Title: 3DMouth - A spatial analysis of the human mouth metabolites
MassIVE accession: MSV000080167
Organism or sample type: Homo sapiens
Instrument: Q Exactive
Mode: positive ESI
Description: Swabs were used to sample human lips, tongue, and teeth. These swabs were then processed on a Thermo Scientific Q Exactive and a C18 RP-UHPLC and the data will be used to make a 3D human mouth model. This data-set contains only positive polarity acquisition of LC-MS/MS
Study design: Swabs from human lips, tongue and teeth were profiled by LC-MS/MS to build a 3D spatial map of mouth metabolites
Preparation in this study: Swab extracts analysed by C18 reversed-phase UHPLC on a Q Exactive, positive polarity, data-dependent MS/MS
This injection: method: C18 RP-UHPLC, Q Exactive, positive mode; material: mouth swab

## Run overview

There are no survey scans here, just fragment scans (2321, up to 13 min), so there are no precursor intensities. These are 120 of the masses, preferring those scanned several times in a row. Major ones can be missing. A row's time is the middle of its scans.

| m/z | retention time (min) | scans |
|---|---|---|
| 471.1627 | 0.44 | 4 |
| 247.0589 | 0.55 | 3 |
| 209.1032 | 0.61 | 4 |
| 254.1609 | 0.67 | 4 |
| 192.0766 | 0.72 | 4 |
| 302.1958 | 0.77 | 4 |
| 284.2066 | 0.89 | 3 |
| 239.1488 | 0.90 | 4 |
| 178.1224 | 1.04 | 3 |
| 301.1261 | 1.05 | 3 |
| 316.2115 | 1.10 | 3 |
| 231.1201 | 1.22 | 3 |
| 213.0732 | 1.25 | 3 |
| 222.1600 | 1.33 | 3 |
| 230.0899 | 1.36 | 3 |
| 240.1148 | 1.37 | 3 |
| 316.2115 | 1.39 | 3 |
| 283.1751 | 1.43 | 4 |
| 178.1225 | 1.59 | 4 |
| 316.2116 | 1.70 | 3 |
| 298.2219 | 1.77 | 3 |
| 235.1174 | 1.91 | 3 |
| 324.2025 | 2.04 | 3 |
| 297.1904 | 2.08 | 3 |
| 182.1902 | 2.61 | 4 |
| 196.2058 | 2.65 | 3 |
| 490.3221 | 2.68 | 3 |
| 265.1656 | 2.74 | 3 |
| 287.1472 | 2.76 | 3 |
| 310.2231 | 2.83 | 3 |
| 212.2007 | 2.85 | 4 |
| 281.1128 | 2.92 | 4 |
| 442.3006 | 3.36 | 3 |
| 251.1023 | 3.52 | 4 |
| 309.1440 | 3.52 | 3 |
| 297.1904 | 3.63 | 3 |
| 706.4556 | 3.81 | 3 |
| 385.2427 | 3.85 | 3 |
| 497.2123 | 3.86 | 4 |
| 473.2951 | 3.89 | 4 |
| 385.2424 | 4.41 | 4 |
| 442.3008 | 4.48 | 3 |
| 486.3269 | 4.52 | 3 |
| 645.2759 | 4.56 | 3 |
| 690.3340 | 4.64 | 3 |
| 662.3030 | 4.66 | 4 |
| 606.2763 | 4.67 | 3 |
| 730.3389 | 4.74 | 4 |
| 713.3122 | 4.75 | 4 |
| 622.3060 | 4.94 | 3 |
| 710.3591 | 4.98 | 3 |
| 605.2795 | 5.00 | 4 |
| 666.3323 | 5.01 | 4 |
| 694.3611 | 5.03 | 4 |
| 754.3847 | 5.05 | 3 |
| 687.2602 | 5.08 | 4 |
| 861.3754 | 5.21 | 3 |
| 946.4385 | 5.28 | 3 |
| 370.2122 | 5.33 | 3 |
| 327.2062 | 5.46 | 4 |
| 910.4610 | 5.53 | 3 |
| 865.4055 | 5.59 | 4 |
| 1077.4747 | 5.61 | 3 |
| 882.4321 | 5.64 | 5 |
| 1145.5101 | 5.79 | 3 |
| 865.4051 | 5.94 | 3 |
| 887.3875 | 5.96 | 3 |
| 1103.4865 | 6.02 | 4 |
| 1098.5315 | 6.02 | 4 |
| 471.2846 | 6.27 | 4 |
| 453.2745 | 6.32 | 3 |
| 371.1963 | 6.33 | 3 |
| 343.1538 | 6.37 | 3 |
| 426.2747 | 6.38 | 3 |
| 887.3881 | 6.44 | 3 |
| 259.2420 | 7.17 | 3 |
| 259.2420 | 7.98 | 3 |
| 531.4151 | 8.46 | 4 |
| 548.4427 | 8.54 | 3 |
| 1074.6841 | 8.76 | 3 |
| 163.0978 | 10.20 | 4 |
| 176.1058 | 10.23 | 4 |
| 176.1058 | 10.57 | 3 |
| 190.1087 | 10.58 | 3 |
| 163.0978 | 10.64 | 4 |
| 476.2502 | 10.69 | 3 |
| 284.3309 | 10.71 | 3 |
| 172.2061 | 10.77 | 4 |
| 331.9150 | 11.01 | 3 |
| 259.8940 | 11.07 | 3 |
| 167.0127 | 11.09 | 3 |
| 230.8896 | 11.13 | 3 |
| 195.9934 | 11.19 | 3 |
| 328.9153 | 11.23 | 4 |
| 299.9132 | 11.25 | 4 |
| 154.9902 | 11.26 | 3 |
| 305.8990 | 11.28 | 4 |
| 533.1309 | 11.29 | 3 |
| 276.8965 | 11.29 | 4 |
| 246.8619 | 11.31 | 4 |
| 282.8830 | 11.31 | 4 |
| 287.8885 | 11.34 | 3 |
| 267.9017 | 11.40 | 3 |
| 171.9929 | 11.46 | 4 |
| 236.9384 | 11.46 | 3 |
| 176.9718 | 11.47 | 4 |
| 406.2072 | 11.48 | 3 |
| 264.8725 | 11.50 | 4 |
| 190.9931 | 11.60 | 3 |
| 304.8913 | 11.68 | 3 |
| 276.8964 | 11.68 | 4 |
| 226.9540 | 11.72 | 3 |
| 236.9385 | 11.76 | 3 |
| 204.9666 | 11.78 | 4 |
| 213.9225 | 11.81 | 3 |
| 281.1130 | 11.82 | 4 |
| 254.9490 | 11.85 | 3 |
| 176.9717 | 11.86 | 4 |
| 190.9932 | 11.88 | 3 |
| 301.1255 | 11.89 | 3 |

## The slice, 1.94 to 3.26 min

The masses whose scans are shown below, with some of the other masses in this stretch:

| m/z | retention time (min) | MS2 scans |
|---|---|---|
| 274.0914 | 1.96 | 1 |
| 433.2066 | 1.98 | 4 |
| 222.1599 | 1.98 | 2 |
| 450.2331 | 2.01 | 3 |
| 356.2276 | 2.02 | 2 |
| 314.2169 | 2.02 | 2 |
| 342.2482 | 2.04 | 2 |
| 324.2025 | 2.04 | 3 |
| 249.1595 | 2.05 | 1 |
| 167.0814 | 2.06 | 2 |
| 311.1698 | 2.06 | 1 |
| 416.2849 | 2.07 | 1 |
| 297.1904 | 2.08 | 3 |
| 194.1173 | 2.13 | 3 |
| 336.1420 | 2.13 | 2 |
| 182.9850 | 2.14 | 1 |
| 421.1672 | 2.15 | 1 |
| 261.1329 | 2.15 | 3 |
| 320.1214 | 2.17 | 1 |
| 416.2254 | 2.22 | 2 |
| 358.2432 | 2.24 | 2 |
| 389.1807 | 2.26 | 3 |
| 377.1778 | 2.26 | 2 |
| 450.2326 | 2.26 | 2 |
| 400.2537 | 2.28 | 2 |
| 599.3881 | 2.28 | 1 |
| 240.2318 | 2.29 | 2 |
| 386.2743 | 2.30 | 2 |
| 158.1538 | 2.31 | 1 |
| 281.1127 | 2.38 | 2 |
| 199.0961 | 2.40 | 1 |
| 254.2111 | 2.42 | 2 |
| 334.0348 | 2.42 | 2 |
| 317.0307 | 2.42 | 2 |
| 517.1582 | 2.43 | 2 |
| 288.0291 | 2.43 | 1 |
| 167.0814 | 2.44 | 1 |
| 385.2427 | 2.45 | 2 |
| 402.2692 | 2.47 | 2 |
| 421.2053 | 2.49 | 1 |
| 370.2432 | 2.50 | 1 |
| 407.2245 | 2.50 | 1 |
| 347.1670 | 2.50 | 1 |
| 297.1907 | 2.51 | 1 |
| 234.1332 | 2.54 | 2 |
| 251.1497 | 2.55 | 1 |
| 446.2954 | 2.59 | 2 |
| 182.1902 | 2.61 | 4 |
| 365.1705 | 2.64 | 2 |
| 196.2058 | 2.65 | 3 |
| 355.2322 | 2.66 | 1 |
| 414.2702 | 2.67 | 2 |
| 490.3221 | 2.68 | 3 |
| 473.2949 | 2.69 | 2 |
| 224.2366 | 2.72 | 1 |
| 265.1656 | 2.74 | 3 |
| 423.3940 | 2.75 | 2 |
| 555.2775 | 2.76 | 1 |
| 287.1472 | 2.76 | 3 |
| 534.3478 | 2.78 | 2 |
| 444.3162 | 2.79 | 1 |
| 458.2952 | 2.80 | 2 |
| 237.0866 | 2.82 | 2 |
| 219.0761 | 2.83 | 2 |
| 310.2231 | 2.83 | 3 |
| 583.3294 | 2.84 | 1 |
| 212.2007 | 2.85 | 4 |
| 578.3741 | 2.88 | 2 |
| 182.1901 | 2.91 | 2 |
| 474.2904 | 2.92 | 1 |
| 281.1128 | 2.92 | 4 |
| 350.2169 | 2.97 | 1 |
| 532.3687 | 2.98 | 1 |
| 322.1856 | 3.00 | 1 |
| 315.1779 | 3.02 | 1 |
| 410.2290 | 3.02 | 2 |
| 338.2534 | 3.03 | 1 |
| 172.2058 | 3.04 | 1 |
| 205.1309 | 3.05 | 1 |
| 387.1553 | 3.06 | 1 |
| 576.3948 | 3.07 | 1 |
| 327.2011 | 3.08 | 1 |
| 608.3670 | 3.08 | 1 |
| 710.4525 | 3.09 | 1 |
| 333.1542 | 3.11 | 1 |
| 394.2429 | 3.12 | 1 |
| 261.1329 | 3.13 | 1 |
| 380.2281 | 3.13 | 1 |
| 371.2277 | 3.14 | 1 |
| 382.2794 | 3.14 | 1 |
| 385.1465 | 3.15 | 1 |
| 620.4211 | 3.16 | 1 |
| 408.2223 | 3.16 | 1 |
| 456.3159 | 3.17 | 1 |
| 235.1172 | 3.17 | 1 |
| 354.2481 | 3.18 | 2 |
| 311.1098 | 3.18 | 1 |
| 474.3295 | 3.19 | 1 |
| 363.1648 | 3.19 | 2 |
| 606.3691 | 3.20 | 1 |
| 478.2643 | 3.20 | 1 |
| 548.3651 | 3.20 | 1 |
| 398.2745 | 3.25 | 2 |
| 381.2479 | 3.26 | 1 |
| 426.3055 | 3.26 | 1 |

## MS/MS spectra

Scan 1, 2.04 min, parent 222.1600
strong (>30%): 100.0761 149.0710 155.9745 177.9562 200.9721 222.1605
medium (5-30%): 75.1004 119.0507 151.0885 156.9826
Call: Likely formula C12H19N3O ([M+H]+, ion C12H20N3O+). Much of the strong signal is not assigned to this ion.

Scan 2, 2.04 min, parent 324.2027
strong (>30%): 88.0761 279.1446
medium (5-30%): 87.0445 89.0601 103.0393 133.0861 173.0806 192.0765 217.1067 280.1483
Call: Ion formula probably C14H30NO7+. A better scan would help confirm this.
Fragment ions:
87.0445 C4H7O2+
89.0601 C4H9O2+
103.0393 C4H7O3+
173.0806 C8H13O4+
279.1446 C12H23O7+ (loss of C2H7N)

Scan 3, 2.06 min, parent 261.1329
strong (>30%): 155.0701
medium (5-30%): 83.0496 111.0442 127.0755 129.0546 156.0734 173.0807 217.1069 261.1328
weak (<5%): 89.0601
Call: Likely magnesium adduct ion: MgC12H19N3O2+.

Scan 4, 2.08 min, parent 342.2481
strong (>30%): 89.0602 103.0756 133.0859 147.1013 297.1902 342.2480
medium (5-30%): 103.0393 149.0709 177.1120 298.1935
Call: Likely formula C15H32O7 ([M+NH4]+, ion C15H36NO7+). A better scan would help confirm this.
Fragment ions:
89.0602 C4H9O2+
103.0393 C4H7O3+
103.0756 C5H11O2+
147.1013 C7H15O3+
177.1120 C8H17O4+
297.1902 C13H29O7+ (loss of C2H7N)
342.2480 C15H36NO7+ precursor

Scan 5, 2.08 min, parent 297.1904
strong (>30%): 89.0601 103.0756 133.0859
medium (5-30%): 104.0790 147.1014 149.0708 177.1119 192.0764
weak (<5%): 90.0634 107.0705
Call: Tentatively hexaethylene glycol monomethyl ether, COCCOCCOCCOCCOCCOCCO or a related isomer (C13H28O7, [M+H]+). Likely class: Organooxygen compounds.
Fragment ions:
89.0601 C4H9O2+
103.0756 C5H11O2+
107.0705 C4H11O3+
147.1014 C7H15O3+
177.1119 C8H17O4+
Possible structures for C13H28O7 [M+H]+ (probability):
hexaethylene glycol monomethyl ether, COCCOCCOCCOCCOCCOCCO: 45%
not listed: 55%

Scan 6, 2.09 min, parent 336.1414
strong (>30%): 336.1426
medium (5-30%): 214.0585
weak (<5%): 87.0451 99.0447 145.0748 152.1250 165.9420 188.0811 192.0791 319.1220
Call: Likely formula C16H19N5O2 ([M+Na]+, ion C16H19N5NaO2+).
Fragment ions:
87.0451 C4H7O2+
99.0447 C5H7O2+
145.0748 C7H10N2Na+
192.0791 C12H11NNa+
214.0585 C9H9N3NaO2+
336.1426 C16H19N5NaO2+ precursor

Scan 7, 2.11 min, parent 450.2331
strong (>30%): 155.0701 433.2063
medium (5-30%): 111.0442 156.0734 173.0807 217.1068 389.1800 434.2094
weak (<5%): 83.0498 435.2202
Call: [M+NH4]+ of C20H32O10, probably 1,4,7,14,17,20-hexaoxacyclohexacosane-8,13,21,26-tetrone, O=C1CCCCC(=O)OCCOCCOC(=O)CCCCC(=O)OCCOCCO1. Likely class: Carboxylic acids and derivatives.
Fragment ions:
83.0498 C5H7O+
111.0442 C6H7O2+
173.0807 C8H13O4+
217.1068 C10H17O5+
389.1800 C18H29O9+ (loss of C2H7NO)
433.2063 C20H33O10+ (loss of NH3)
Possible structures for C20H32O10 [M+NH4]+ (probability):
1,4,7,14,17,20-hexaoxacyclohexacosane-8,13,21,26-tetrone, O=C1CCCCC(=O)OCCOCCOC(=O)CCCCC(=O)OCCOCCO1: 74%
not listed: 26%

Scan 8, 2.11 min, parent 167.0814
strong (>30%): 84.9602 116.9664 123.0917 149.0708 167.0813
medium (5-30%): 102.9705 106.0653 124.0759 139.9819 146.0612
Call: Ion formula C8H11N2O2+; adduct and structure open. A better scan would help confirm this.

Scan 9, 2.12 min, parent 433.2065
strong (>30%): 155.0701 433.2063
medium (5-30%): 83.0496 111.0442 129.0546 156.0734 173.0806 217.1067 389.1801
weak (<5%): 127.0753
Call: Tentatively 1,4,7,14,17,20-hexaoxacyclohexacosane-8,13,21,26-tetrone, O=C1CCCCC(=O)OCCOCCOC(=O)CCCCC(=O)OCCOCCO1 (C20H32O10, [M+H]+). Likely class: Carboxylic acids and derivatives.
Fragment ions:
83.0496 C5H7O+
111.0442 C6H7O2+
127.0753 C7H11O2+
129.0546 C6H9O3+
173.0806 C8H13O4+
217.1067 C10H17O5+
389.1801 C18H29O9+ (loss of C2H4O)
433.2063 C20H33O10+ precursor
Possible structures for C20H32O10 [M+H]+ (probability):
1,4,7,14,17,20-hexaoxacyclohexacosane-8,13,21,26-tetrone, O=C1CCCCC(=O)OCCOCCOC(=O)CCCCC(=O)OCCOCCO1: 67%
not listed: 33%

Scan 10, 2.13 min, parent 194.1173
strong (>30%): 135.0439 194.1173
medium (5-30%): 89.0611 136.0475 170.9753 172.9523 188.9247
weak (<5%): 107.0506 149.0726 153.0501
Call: Ion formula C11H16NO2+; adduct and structure open. A better scan would help confirm this.
Fragment ions:
135.0439 C8H7O2+ (loss of C3H9N)
194.1173 C11H16NO2+ precursor

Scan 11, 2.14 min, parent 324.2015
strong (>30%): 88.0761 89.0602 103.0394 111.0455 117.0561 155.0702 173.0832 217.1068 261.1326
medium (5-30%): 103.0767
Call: Ion formula C14H30NO7+; adduct and structure open.
Fragment ions:
89.0602 C4H9O2+
103.0394 C4H7O3+
173.0832 C11H11NO+•
261.1326 C12H21O6+

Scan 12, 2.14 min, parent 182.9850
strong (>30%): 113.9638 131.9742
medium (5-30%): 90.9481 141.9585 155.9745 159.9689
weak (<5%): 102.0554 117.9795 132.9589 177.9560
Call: Reads as inorganic or metal-containing ion.

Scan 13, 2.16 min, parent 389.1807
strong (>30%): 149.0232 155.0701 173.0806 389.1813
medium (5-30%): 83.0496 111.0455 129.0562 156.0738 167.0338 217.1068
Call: Tentatively 1,4,7,14,17-pentaoxacyclotricosane-8,13,18,23-tetrone, O=C1CCCCC(=O)OCCOC(=O)CCCCC(=O)OCCOCCO1 (C18H28O9, [M+H]+).
Fragment ions:
83.0496 C5H7O+
149.0232 C8H5O3+
167.0338 C8H7O4+
173.0806 C8H13O4+
217.1068 C10H17O5+
389.1813 C18H29O9+ precursor
Possible structures for C18H28O9 [M+H]+ (probability):
1,4,7,14,17-pentaoxacyclotricosane-8,13,18,23-tetrone, O=C1CCCCC(=O)OCCOC(=O)CCCCC(=O)OCCOCCO1: 65%
not listed: 35%

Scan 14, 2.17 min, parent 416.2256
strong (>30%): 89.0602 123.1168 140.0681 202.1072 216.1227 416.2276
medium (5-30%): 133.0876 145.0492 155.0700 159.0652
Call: Ion formula probably C20H34NO8+. A better scan would help confirm this.
Fragment ions:
89.0602 C4H9O2+
123.1168 C9H15+
145.0492 C6H9O4+
159.0652 C7H11O4+
202.1072 C9H16NO4+
216.1227 C10H18NO4+
416.2276 C20H34NO8+ precursor

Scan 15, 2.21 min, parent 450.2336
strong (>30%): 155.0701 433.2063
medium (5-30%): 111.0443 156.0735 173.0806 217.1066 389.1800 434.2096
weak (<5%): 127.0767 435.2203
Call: [M+NH4]+ of C20H32O10, probably 1,4,7,14,17,20-hexaoxacyclohexacosane-8,13,21,26-tetrone, O=C1CCCCC(=O)OCCOCCOC(=O)CCCCC(=O)OCCOCCO1. Likely class: Carboxylic acids and derivatives.
Fragment ions:
111.0443 C6H7O2+
173.0806 C8H13O4+
217.1066 C10H17O5+
389.1800 C18H29O9+ (loss of C2H7NO)
433.2063 C20H33O10+ (loss of NH3)
Possible structures for C20H32O10 [M+NH4]+ (probability):
1,4,7,14,17,20-hexaoxacyclohexacosane-8,13,21,26-tetrone, O=C1CCCCC(=O)OCCOCCOC(=O)CCCCC(=O)OCCOCCO1: 74%
not listed: 26%

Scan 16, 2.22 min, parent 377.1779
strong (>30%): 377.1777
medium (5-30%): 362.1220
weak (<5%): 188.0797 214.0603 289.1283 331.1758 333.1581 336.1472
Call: Ion formula C15H30NaO9+; adduct and structure open. This ion alone may not settle the call.

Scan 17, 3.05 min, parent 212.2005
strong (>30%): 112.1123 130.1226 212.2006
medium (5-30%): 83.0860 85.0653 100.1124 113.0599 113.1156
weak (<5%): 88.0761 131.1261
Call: Likely formula C13H25NO ([M+H]+, ion C13H26NO+).
Fragment ions:
83.0860 C6H11+
85.0653 C5H9O+
88.0761 C4H10NO+
100.1124 C6H14N+
112.1123 C7H14N+
130.1226 C7H16NO+ (loss of C6H10)
212.2006 C13H26NO+ precursor

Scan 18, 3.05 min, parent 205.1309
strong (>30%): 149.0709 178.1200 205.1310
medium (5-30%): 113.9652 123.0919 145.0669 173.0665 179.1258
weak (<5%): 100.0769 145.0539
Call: Ion formula C10H18N2NaO+; adduct and structure open. A better scan would help confirm this.
Fragment ions:
100.0769 C5H10NO+
123.0919 C7H11N2+ (loss of C3H7NaO)
178.1200 C9H17NNaO+ (loss of HCN)
205.1310 C10H18N2NaO+ precursor

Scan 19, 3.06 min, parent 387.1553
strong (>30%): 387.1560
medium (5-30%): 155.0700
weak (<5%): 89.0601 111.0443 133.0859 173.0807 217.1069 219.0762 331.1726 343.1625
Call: Ion formula probably C20H23N2O6+.
Fragment ions:
89.0601 C4H9O2+
111.0443 C6H7O2+
173.0807 C8H13O4+
217.1069 C10H17O5+
219.0762 C11H11N2O3+
387.1560 C20H23N2O6+ precursor

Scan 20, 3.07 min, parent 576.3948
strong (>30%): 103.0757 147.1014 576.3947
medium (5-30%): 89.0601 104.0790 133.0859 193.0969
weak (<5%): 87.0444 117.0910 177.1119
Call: Likely formula C26H54O12 ([M+NH4]+, ion C26H58NO12+). Likely class: Organooxygen compounds.
Fragment ions:
89.0601 C4H9O2+
103.0757 C5H11O2+
147.1014 C7H15O3+
576.3947 C26H58NO12+ precursor
Possible structures for C26H54O12 [M+NH4]+ (probability):
COCCOCCOCCOCCOCCOCCOCCOCCOCCOCCOCCOC(C)C: 47%
CCCOCCOCCOCCOCCOCCOCCOCCOCCOCCOCCOCCOC: 10%
CCOCCOCCOCCOCCOCCOCCOCCOCCOCCOCCOCCOCC: 3%
not listed: 40%

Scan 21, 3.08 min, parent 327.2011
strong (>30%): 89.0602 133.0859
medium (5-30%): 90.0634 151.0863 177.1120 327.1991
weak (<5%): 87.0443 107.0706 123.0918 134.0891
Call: [M+H]+ of C14H30O8, probably heptaethylene glycol, OCCOCCOCCOCCOCCOCCOCCO. Likely class: Organooxygen compounds.
Fragment ions:
89.0602 C4H9O2+ from *CCOCCO
177.1120 C8H17O4+ from *CCOCCOCCOCCO
327.1991 C14H31O8+ precursor
Possible structures for C14H30O8 [M+H]+ (probability):
heptaethylene glycol, OCCOCCOCCOCCOCCOCCOCCO: 84%
not listed: 16%

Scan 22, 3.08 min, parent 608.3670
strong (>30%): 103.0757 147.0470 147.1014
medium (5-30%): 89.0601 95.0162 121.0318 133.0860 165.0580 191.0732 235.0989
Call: Ion formula probably C26H58NO12S+.
Fragment ions:
89.0601 C4H9O2+
95.0162 C2H7O2S+
103.0757 C5H11O2+
121.0318 C4H9O2S+
147.0470 C6H11O2S+
147.1014 C7H15O3+
165.0580 C6H13O3S+
191.0732 C8H15O3S+
235.0989 C10H19O4S+

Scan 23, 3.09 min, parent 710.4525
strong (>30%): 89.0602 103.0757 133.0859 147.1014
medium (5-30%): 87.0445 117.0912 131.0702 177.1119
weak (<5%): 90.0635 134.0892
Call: Tentatively COCCOCCOCCOCCOCCOCCOCCOCCOCCOCCOCCOCCOCCOCCOCCO (C31H64O16, [M+NH4]+). Likely class: Organooxygen compounds.
Fragment ions:
87.0445 C4H7O2+
89.0602 C4H9O2+
103.0757 C5H11O2+
117.0912 C6H13O2+
131.0702 C6H11O3+
147.1014 C7H15O3+
177.1119 C8H17O4+
Possible structures for C31H64O16 [M+NH4]+ (probability):
COCCOCCOCCOCCOCCOCCOCCOCCOCCOCCOCCOCCOCCOCCOCCO: 62%
not listed: 38%

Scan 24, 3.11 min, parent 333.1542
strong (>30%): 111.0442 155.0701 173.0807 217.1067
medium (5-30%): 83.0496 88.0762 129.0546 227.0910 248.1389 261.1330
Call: Likely formula C15H24O8 ([M+H]+, ion C15H25O8+).
Fragment ions:
83.0496 C5H7O+
111.0442 C6H7O2+
129.0546 C6H9O3+
173.0807 C8H13O4+
217.1067 C10H17O5+
227.0910 C11H15O5+
261.1330 C12H21O6+ (loss of C3H4O2)

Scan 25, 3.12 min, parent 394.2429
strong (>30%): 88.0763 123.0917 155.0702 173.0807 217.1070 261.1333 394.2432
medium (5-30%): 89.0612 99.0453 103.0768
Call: Ion formula probably C18H36NO8+.
Fragment ions:
88.0763 C4H10NO+
99.0453 C5H7O2+
173.0807 C8H13O4+
217.1070 C10H17O5+
261.1333 C12H21O6+
394.2432 C18H36NO8+ precursor

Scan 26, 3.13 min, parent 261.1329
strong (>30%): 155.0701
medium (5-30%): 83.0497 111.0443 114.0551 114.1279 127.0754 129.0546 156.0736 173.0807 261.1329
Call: Tentatively 1,4,7,10-tetraoxacyclohexadecane-11,16-dione, O=C1CCCCC(=O)OCCOCCOCCO1 (C12H20O6, [M+H]+).
Fragment ions:
83.0497 C5H7O+
111.0443 C6H7O2+
127.0754 C7H11O2+
129.0546 C6H9O3+
173.0807 C8H13O4+ (loss of C4H8O2)
261.1329 C12H21O6+ precursor
Possible structures for C12H20O6 [M+H]+ (probability):
1,4,7,10-tetraoxacyclohexadecane-11,16-dione, O=C1CCCCC(=O)OCCOCCOCCO1: 54%
not listed: 46%

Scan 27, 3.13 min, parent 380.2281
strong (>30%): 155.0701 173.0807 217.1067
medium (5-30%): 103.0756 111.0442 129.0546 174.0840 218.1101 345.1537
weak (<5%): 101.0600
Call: Ion formula probably C17H34NO8+.
Fragment ions:
101.0600 C5H9O2+
103.0756 C5H11O2+
111.0442 C6H7O2+
129.0546 C6H9O3+
173.0807 C8H13O4+
217.1067 C10H17O5+

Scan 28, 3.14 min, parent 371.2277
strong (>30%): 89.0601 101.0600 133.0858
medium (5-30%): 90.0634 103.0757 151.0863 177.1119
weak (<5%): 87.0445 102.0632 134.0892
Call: [M+H]+ of C16H34O9, probably Octaethylene glycol, OCCOCCOCCOCCOCCOCCOCCOCCO. Likely class: Organooxygen compounds.
Fragment ions:
87.0445 C4H7O2+
89.0601 C4H9O2+ from *CCOCCO
101.0600 C5H9O2+
103.0757 C5H11O2+
177.1119 C8H17O4+ from *CCOCCOCCOCCO
Possible structures for C16H34O9 [M+H]+ (probability):
Octaethylene glycol, OCCOCCOCCOCCOCCOCCOCCOCCO: 89%
not listed: 11%

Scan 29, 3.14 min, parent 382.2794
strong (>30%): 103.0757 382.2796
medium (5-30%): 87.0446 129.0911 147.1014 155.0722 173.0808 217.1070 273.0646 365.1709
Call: Ranked ion formulas (unconfirmed): C18H40NO7+, score 0.22. Low-mass fragments fit 87.0446 C4H7O2+.

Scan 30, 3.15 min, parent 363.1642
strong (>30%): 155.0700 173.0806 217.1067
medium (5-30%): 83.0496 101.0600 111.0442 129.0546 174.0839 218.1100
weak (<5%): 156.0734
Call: Tentatively O=C(O)CCCCC(=O)OCCOCCOC(=O)CCCCC(=O)O (C16H26O9, [M+H]+). Likely class: Carboxylic acids and derivatives.
Fragment ions:
83.0496 C5H7O+
101.0600 C5H9O2+
111.0442 C6H7O2+
129.0546 C6H9O3+
173.0806 C8H13O4+
217.1067 C10H17O5+
Possible structures for C16H26O9 [M+H]+ (probability):
O=C(O)CCCCC(=O)OCCOCCOC(=O)CCCCC(=O)O: 57%
not listed: 43%

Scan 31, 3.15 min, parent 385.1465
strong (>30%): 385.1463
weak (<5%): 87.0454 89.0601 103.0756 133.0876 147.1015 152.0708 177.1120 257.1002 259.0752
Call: Elutes with scan 30, and together they fit one molecule, C16H26O9, as [M+H]+ there and [M+Na]+ here. Tentatively O=C(O)CCCCC(=O)OCCOCCOC(=O)CCCCC(=O)O (C16H26O9, [M+Na]+). Likely class: Carboxylic acids and derivatives. This ion alone may not settle the call.
Fragment ions:
89.0601 C4H9O2+
103.0756 C5H11O2+
147.1015 C7H15O3+
177.1120 C8H17O4+
257.1002 C10H18NaO6+
385.1463 C16H26NaO9+ precursor

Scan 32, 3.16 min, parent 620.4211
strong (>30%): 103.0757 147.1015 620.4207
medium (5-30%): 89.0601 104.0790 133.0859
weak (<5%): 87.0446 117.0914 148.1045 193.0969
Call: Likely formula C28H58O13 ([M+NH4]+, ion C28H62NO13+). Likely class: Organooxygen compounds.
Fragment ions:
89.0601 C4H9O2+
103.0757 C5H11O2+
147.1015 C7H15O3+
620.4207 C28H62NO13+ precursor

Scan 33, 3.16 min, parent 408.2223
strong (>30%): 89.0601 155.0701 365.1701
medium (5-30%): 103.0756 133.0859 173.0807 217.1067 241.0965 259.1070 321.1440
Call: Ion formula probably C18H34NO9+. This spectrum alone may not be enough to confirm it.
Fragment ions:
89.0601 C4H9O2+
103.0756 C5H11O2+
173.0807 C8H13O4+
217.1067 C10H17O5+
259.1070 C11H17NO6+•

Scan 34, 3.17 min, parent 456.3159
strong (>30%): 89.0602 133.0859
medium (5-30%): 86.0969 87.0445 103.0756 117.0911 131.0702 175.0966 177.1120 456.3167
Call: Ion formula probably C21H46NO9+.
Fragment ions:
87.0445 C4H7O2+
89.0602 C4H9O2+
103.0756 C5H11O2+
117.0911 C6H13O2+
131.0702 C6H11O3+
175.0966 C8H15O4+
177.1120 C8H17O4+
456.3167 C21H46NO9+ precursor

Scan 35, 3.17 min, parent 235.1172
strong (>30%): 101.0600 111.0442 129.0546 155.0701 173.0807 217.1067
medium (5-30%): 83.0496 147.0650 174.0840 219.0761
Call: Tentatively 6-[2-(2-hydroxyethoxy)ethoxy]-6-oxohexanoic acid, O=C(O)CCCCC(=O)OCCOCCO or a related isomer (C10H18O6, [M+H]+). Likely class: Hydroxy acids and derivatives.
Fragment ions:
83.0496 C5H7O+
101.0600 C5H9O2+
111.0442 C6H7O2+
129.0546 C6H9O3+
147.0650 C6H11O4+ (loss of C4H8O2)
173.0807 C8H13O4+ (loss of C2H6O2)
217.1067 C10H17O5+ (loss of H2O)
Possible structures for C10H18O6 [M+H]+ (probability):
6-[2-(2-hydroxyethoxy)ethoxy]-6-oxohexanoic acid, O=C(O)CCCCC(=O)OCCOCCO: 33%
bis(2-hydroxyethyl) hexanedioate, O=C(CCCCC(=O)OCCO)OCCO: 18%
not listed: 49%

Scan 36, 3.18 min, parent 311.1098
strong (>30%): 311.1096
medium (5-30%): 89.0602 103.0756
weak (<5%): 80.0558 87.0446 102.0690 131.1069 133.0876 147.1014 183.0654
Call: Likely formula C13H20O7 ([M+Na]+, ion C13H20NaO7+). This ion alone may not settle the call.
Fragment ions:
87.0446 C4H7O2+
89.0602 C4H9O2+
103.0756 C5H11O2+
131.1069 C7H15O2+
147.1014 C7H15O3+
183.0654 C9H11O4+
311.1096 C13H20NaO7+ precursor

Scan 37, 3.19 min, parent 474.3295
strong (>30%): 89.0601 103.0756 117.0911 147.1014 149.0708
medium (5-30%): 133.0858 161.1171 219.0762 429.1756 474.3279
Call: Likely formula C21H44O10 ([M+NH4]+, ion C21H48NO10+). Likely class: Organooxygen compounds.
Fragment ions:
89.0601 C4H9O2+
103.0756 C5H11O2+
117.0911 C6H13O2+
147.1014 C7H15O3+
161.1171 C8H17O3+
474.3279 C21H48NO10+ precursor

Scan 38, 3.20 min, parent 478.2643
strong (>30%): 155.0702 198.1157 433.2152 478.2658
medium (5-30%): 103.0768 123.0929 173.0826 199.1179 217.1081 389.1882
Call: Ion formula probably C22H40NO10+. This ion alone may not settle the call.

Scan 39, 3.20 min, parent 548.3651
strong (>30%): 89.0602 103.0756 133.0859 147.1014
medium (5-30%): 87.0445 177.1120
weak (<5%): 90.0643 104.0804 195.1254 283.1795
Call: Tentatively COCCOCCOCCOCCOCCOCCOCCOCCOCCOCCOCCOC (C24H50O12, [M+NH4]+). Likely class: Organooxygen compounds.
Fragment ions:
87.0445 C4H7O2+
89.0602 C4H9O2+
103.0756 C5H11O2+
147.1014 C7H15O3+
177.1120 C8H17O4+
Possible structures for C24H50O12 [M+NH4]+ (probability):
COCCOCCOCCOCCOCCOCCOCCOCCOCCOCCOCCOC: 55%
not listed: 45%

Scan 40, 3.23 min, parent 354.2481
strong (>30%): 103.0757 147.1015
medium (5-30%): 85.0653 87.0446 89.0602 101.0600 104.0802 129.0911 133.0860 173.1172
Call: Likely formula C16H32O7 ([M+NH4]+, ion C16H36NO7+). Likely class: Organooxygen compounds. A better scan would help confirm this.
Fragment ions:
85.0653 C5H9O+
87.0446 C4H7O2+
89.0602 C4H9O2+
101.0600 C5H9O2+
103.0757 C5H11O2+
129.0911 C7H13O2+
147.1015 C7H15O3+
173.1172 C9H17O3+

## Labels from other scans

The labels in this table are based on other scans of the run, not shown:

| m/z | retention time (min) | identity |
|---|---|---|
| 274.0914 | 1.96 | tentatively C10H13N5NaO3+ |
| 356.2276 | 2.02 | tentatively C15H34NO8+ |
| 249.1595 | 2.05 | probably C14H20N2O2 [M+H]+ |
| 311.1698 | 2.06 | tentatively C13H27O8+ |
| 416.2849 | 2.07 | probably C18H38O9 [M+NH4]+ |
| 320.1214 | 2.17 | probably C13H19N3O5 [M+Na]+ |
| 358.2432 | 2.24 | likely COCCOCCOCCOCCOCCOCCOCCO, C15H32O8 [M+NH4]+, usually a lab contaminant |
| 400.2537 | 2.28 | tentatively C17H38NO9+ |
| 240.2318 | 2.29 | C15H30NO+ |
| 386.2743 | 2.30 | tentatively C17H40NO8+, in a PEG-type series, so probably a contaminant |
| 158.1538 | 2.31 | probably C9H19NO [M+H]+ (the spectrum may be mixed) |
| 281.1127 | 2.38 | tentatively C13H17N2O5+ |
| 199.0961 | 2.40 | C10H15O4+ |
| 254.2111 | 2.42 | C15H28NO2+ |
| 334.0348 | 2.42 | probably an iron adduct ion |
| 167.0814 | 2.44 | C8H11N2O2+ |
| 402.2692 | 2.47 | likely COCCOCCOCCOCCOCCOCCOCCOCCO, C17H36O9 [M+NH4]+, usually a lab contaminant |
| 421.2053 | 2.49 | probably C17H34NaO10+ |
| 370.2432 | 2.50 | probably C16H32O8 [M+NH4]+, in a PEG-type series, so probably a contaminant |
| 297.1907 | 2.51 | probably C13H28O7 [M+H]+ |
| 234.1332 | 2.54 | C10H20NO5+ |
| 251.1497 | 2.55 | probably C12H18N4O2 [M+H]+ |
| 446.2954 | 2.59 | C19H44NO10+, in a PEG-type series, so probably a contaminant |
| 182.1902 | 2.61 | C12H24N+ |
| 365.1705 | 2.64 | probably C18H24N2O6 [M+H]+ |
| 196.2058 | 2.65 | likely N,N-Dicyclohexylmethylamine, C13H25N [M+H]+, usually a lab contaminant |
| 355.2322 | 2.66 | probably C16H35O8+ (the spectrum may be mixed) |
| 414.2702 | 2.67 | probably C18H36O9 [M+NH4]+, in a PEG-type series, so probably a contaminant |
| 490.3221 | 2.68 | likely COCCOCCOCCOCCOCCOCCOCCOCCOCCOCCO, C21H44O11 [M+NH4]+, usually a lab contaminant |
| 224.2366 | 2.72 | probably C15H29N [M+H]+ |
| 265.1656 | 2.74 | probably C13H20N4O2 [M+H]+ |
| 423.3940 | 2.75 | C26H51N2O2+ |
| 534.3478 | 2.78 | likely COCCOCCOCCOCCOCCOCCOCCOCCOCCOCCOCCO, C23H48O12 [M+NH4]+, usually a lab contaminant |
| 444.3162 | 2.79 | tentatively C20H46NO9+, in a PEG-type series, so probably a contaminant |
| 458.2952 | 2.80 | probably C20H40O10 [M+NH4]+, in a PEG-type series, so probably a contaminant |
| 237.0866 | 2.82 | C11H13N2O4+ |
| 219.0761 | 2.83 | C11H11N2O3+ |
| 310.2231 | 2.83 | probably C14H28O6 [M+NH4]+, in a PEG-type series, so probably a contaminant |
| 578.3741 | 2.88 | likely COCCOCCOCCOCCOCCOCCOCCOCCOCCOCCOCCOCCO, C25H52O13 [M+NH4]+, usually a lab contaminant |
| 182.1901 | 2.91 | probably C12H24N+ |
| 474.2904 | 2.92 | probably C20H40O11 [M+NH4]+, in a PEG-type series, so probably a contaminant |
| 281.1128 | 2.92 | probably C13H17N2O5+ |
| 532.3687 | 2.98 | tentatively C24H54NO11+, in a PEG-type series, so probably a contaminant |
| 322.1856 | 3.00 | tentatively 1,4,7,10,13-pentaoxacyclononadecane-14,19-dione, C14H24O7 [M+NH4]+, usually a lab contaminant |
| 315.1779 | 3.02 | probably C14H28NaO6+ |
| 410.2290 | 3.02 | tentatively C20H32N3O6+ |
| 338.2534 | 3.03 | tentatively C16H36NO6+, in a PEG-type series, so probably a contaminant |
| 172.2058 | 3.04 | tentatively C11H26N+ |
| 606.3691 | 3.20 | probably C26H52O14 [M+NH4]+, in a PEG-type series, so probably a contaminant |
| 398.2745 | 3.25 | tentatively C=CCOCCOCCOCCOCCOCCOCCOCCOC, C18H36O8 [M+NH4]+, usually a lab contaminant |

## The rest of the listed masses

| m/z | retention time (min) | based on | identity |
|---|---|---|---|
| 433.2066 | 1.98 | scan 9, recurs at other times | tentatively 1,4,7,14,17,20-hexaoxacyclohexacosane-8,13,21,26-tetrone, C20H32O10 [M+H]+, usually a lab contaminant (perhaps background, or a peak's tail) |
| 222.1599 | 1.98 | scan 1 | probably C12H19N3O [M+H]+ (the spectrum may be mixed) |
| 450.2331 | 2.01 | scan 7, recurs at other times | likely 1,4,7,14,17,20-hexaoxacyclohexacosane-8,13,21,26-tetrone, C20H32O10 [M+NH4]+, usually a lab contaminant (perhaps background, or a peak's tail) |
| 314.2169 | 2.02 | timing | probably [M+NH4]+ of the molecule that gives 297.1904 (tentatively hexaethylene glycol monomethyl ether or an isomer), usually a lab contaminant |
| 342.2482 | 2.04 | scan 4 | probably C15H32O7 [M+NH4]+, in a PEG-type series, so probably a contaminant |
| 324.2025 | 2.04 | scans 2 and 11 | tentatively C14H30NO7+ |
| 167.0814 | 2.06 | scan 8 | probably C8H11N2O2+ |
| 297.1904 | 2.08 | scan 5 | tentatively hexaethylene glycol monomethyl ether or an isomer, C13H28O7 [M+H]+, usually a lab contaminant |
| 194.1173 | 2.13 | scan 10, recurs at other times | probably C11H16NO2+ (perhaps background, or a peak's tail) |
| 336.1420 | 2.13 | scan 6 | probably C16H19N5O2 [M+Na]+ |
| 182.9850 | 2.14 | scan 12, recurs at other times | probably an inorganic or metal-containing ion (perhaps background, or a peak's tail) |
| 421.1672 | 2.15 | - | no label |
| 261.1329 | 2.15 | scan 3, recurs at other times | probably a magnesium adduct ion (perhaps background, or a peak's tail) |
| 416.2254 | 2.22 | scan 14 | tentatively C20H34NO8+ |
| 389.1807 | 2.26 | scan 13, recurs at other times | tentatively 1,4,7,14,17-pentaoxacyclotricosane-8,13,18,23-tetrone, C18H28O9 [M+H]+, usually a lab contaminant (perhaps background, or a peak's tail) |
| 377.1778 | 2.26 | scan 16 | probably C15H30NaO9+ |
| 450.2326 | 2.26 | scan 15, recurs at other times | likely 1,4,7,14,17,20-hexaoxacyclohexacosane-8,13,21,26-tetrone, C20H32O10 [M+NH4]+, usually a lab contaminant (perhaps background, or a peak's tail) |
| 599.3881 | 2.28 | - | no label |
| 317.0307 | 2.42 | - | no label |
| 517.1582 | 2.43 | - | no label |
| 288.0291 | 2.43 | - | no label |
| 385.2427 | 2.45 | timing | probably [M+H]+ of the molecule that gives 402.2692 (likely COCCOCCOCCOCCOCCOCCOCCOCCO), usually a lab contaminant |
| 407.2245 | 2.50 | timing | probably [M+Na]+ of the molecule that gives 402.2692 (likely COCCOCCOCCOCCOCCOCCOCCOCCO), usually a lab contaminant |
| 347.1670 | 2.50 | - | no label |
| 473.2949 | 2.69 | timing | probably [M+H]+ of the molecule that gives 490.3221 (likely COCCOCCOCCOCCOCCOCCOCCOCCOCCOCCO), usually a lab contaminant |
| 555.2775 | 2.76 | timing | probably [M+K]+ of the molecule that gives 534.3478 (likely COCCOCCOCCOCCOCCOCCOCCOCCOCCOCCOCCO), usually a lab contaminant |
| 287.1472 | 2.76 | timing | probably [M+Na]+ of the molecule that gives 265.1656 (C13H20N4O2) |
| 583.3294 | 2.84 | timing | probably [M+Na]+ of the molecule that gives 578.3741 (likely COCCOCCOCCOCCOCCOCCOCCOCCOCCOCCOCCOCCO), usually a lab contaminant |
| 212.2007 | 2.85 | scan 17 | probably C13H25NO [M+H]+ |
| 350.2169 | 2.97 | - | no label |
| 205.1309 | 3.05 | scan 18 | probably C10H18N2NaO+ |
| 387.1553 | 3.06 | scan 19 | tentatively C20H23N2O6+ |
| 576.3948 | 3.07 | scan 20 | probably C26H54O12 [M+NH4]+, in a PEG-type series, so probably a contaminant |
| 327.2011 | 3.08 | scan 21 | likely heptaethylene glycol, C14H30O8 [M+H]+, usually a lab contaminant |
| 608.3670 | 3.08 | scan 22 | tentatively C26H58NO12S+ |
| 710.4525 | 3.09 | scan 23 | tentatively COCCOCCOCCOCCOCCOCCOCCOCCOCCOCCOCCOCCOCCOCCOCCO, C31H64O16 [M+NH4]+, usually a lab contaminant |
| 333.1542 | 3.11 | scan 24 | probably C15H24O8 [M+H]+ |
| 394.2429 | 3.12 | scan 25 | tentatively C18H36NO8+ |
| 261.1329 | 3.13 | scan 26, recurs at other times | tentatively 1,4,7,10-tetraoxacyclohexadecane-11,16-dione, C12H20O6 [M+H]+, usually a lab contaminant (perhaps background, or a peak's tail) |
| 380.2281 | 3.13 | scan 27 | tentatively C17H34NO8+ |
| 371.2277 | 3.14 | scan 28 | likely Octaethylene glycol, C16H34O9 [M+H]+, usually a lab contaminant |
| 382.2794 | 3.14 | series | likely a PEG-type polymer or detergent, one of a series 44.026 Da apart in neutral mass |
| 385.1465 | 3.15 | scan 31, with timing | probably [M+Na]+ of the molecule that gives 363.1648 (tentatively O=C(O)CCCCC(=O)OCCOCCOC(=O)CCCCC(=O)O), usually a lab contaminant |
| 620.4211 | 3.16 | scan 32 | probably C28H58O13 [M+NH4]+, in a PEG-type series, so probably a contaminant |
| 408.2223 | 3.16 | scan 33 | tentatively C18H34NO9+ |
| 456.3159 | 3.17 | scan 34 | tentatively C21H46NO9+ |
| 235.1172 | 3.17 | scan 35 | tentatively 6-[2-(2-hydroxyethoxy)ethoxy]-6-oxohexanoic acid or an isomer, C10H18O6 [M+H]+, usually a lab contaminant |
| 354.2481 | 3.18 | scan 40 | probably C16H32O7 [M+NH4]+, in a PEG-type series, so probably a contaminant |
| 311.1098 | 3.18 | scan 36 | probably C13H20O7 [M+Na]+ |
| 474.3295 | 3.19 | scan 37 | probably C21H44O10 [M+NH4]+, in a PEG-type series, so probably a contaminant |
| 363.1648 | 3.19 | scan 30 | tentatively O=C(O)CCCCC(=O)OCCOCCOC(=O)CCCCC(=O)O, C16H26O9 [M+H]+, usually a lab contaminant |
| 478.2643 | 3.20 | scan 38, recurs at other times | tentatively C22H40NO10+ (perhaps background, or a peak's tail) |
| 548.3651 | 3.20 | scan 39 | tentatively COCCOCCOCCOCCOCCOCCOCCOCCOCCOCCOCCOC, C24H50O12 [M+NH4]+, usually a lab contaminant |
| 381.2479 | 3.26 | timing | probably [M+H]+ of the molecule that gives 398.2745 (tentatively C=CCOCCOCCOCCOCCOCCOCCOCCOC), usually a lab contaminant |
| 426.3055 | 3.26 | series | likely a PEG-type polymer or detergent, one of a series 44.026 Da apart in neutral mass |

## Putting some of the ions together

- At 2.08 min, 2 masses probably come from one molecule, tentatively hexaethylene glycol monomethyl ether or an isomer (C13H28O7), usually a lab contaminant: 297.1904 [M+H]+ and 314.2169 [M+NH4]+.
- At 2.47 min, 3 masses probably come from one molecule, likely COCCOCCOCCOCCOCCOCCOCCOCCO (C17H36O9), usually a lab contaminant: 402.2692 [M+NH4]+, 385.2427 [M+H]+ and 407.2245 [M+Na]+.
- At 2.68 min, 2 masses probably come from one molecule, likely COCCOCCOCCOCCOCCOCCOCCOCCOCCOCCO (C21H44O11), usually a lab contaminant: 490.3221 [M+NH4]+ and 473.2949 [M+H]+.
- At 2.74 min, 2 masses probably come from one molecule, C13H20N4O2: 265.1656 [M+H]+ and 287.1472 [M+Na]+.
- At 2.78 min, 2 masses probably come from one molecule, likely COCCOCCOCCOCCOCCOCCOCCOCCOCCOCCOCCO (C23H48O12), usually a lab contaminant: 534.3478 [M+NH4]+ and 555.2775 [M+K]+.
- At 2.88 min, 2 masses probably come from one molecule, likely COCCOCCOCCOCCOCCOCCOCCOCCOCCOCCOCCOCCO (C25H52O13), usually a lab contaminant: 578.3741 [M+NH4]+ and 583.3294 [M+Na]+.
- At 3.19 min, 2 masses probably come from one molecule, tentatively O=C(O)CCCCC(=O)OCCOCCOC(=O)CCCCC(=O)O (C16H26O9), usually a lab contaminant: 363.1648 [M+H]+ and 385.1465 [M+Na]+.
- At 3.25 min, 2 masses probably come from one molecule, tentatively C=CCOCCOCCOCCOCCOCCOCCOCCOC (C18H36O8), usually a lab contaminant: 398.2745 [M+NH4]+ and 381.2479 [M+H]+.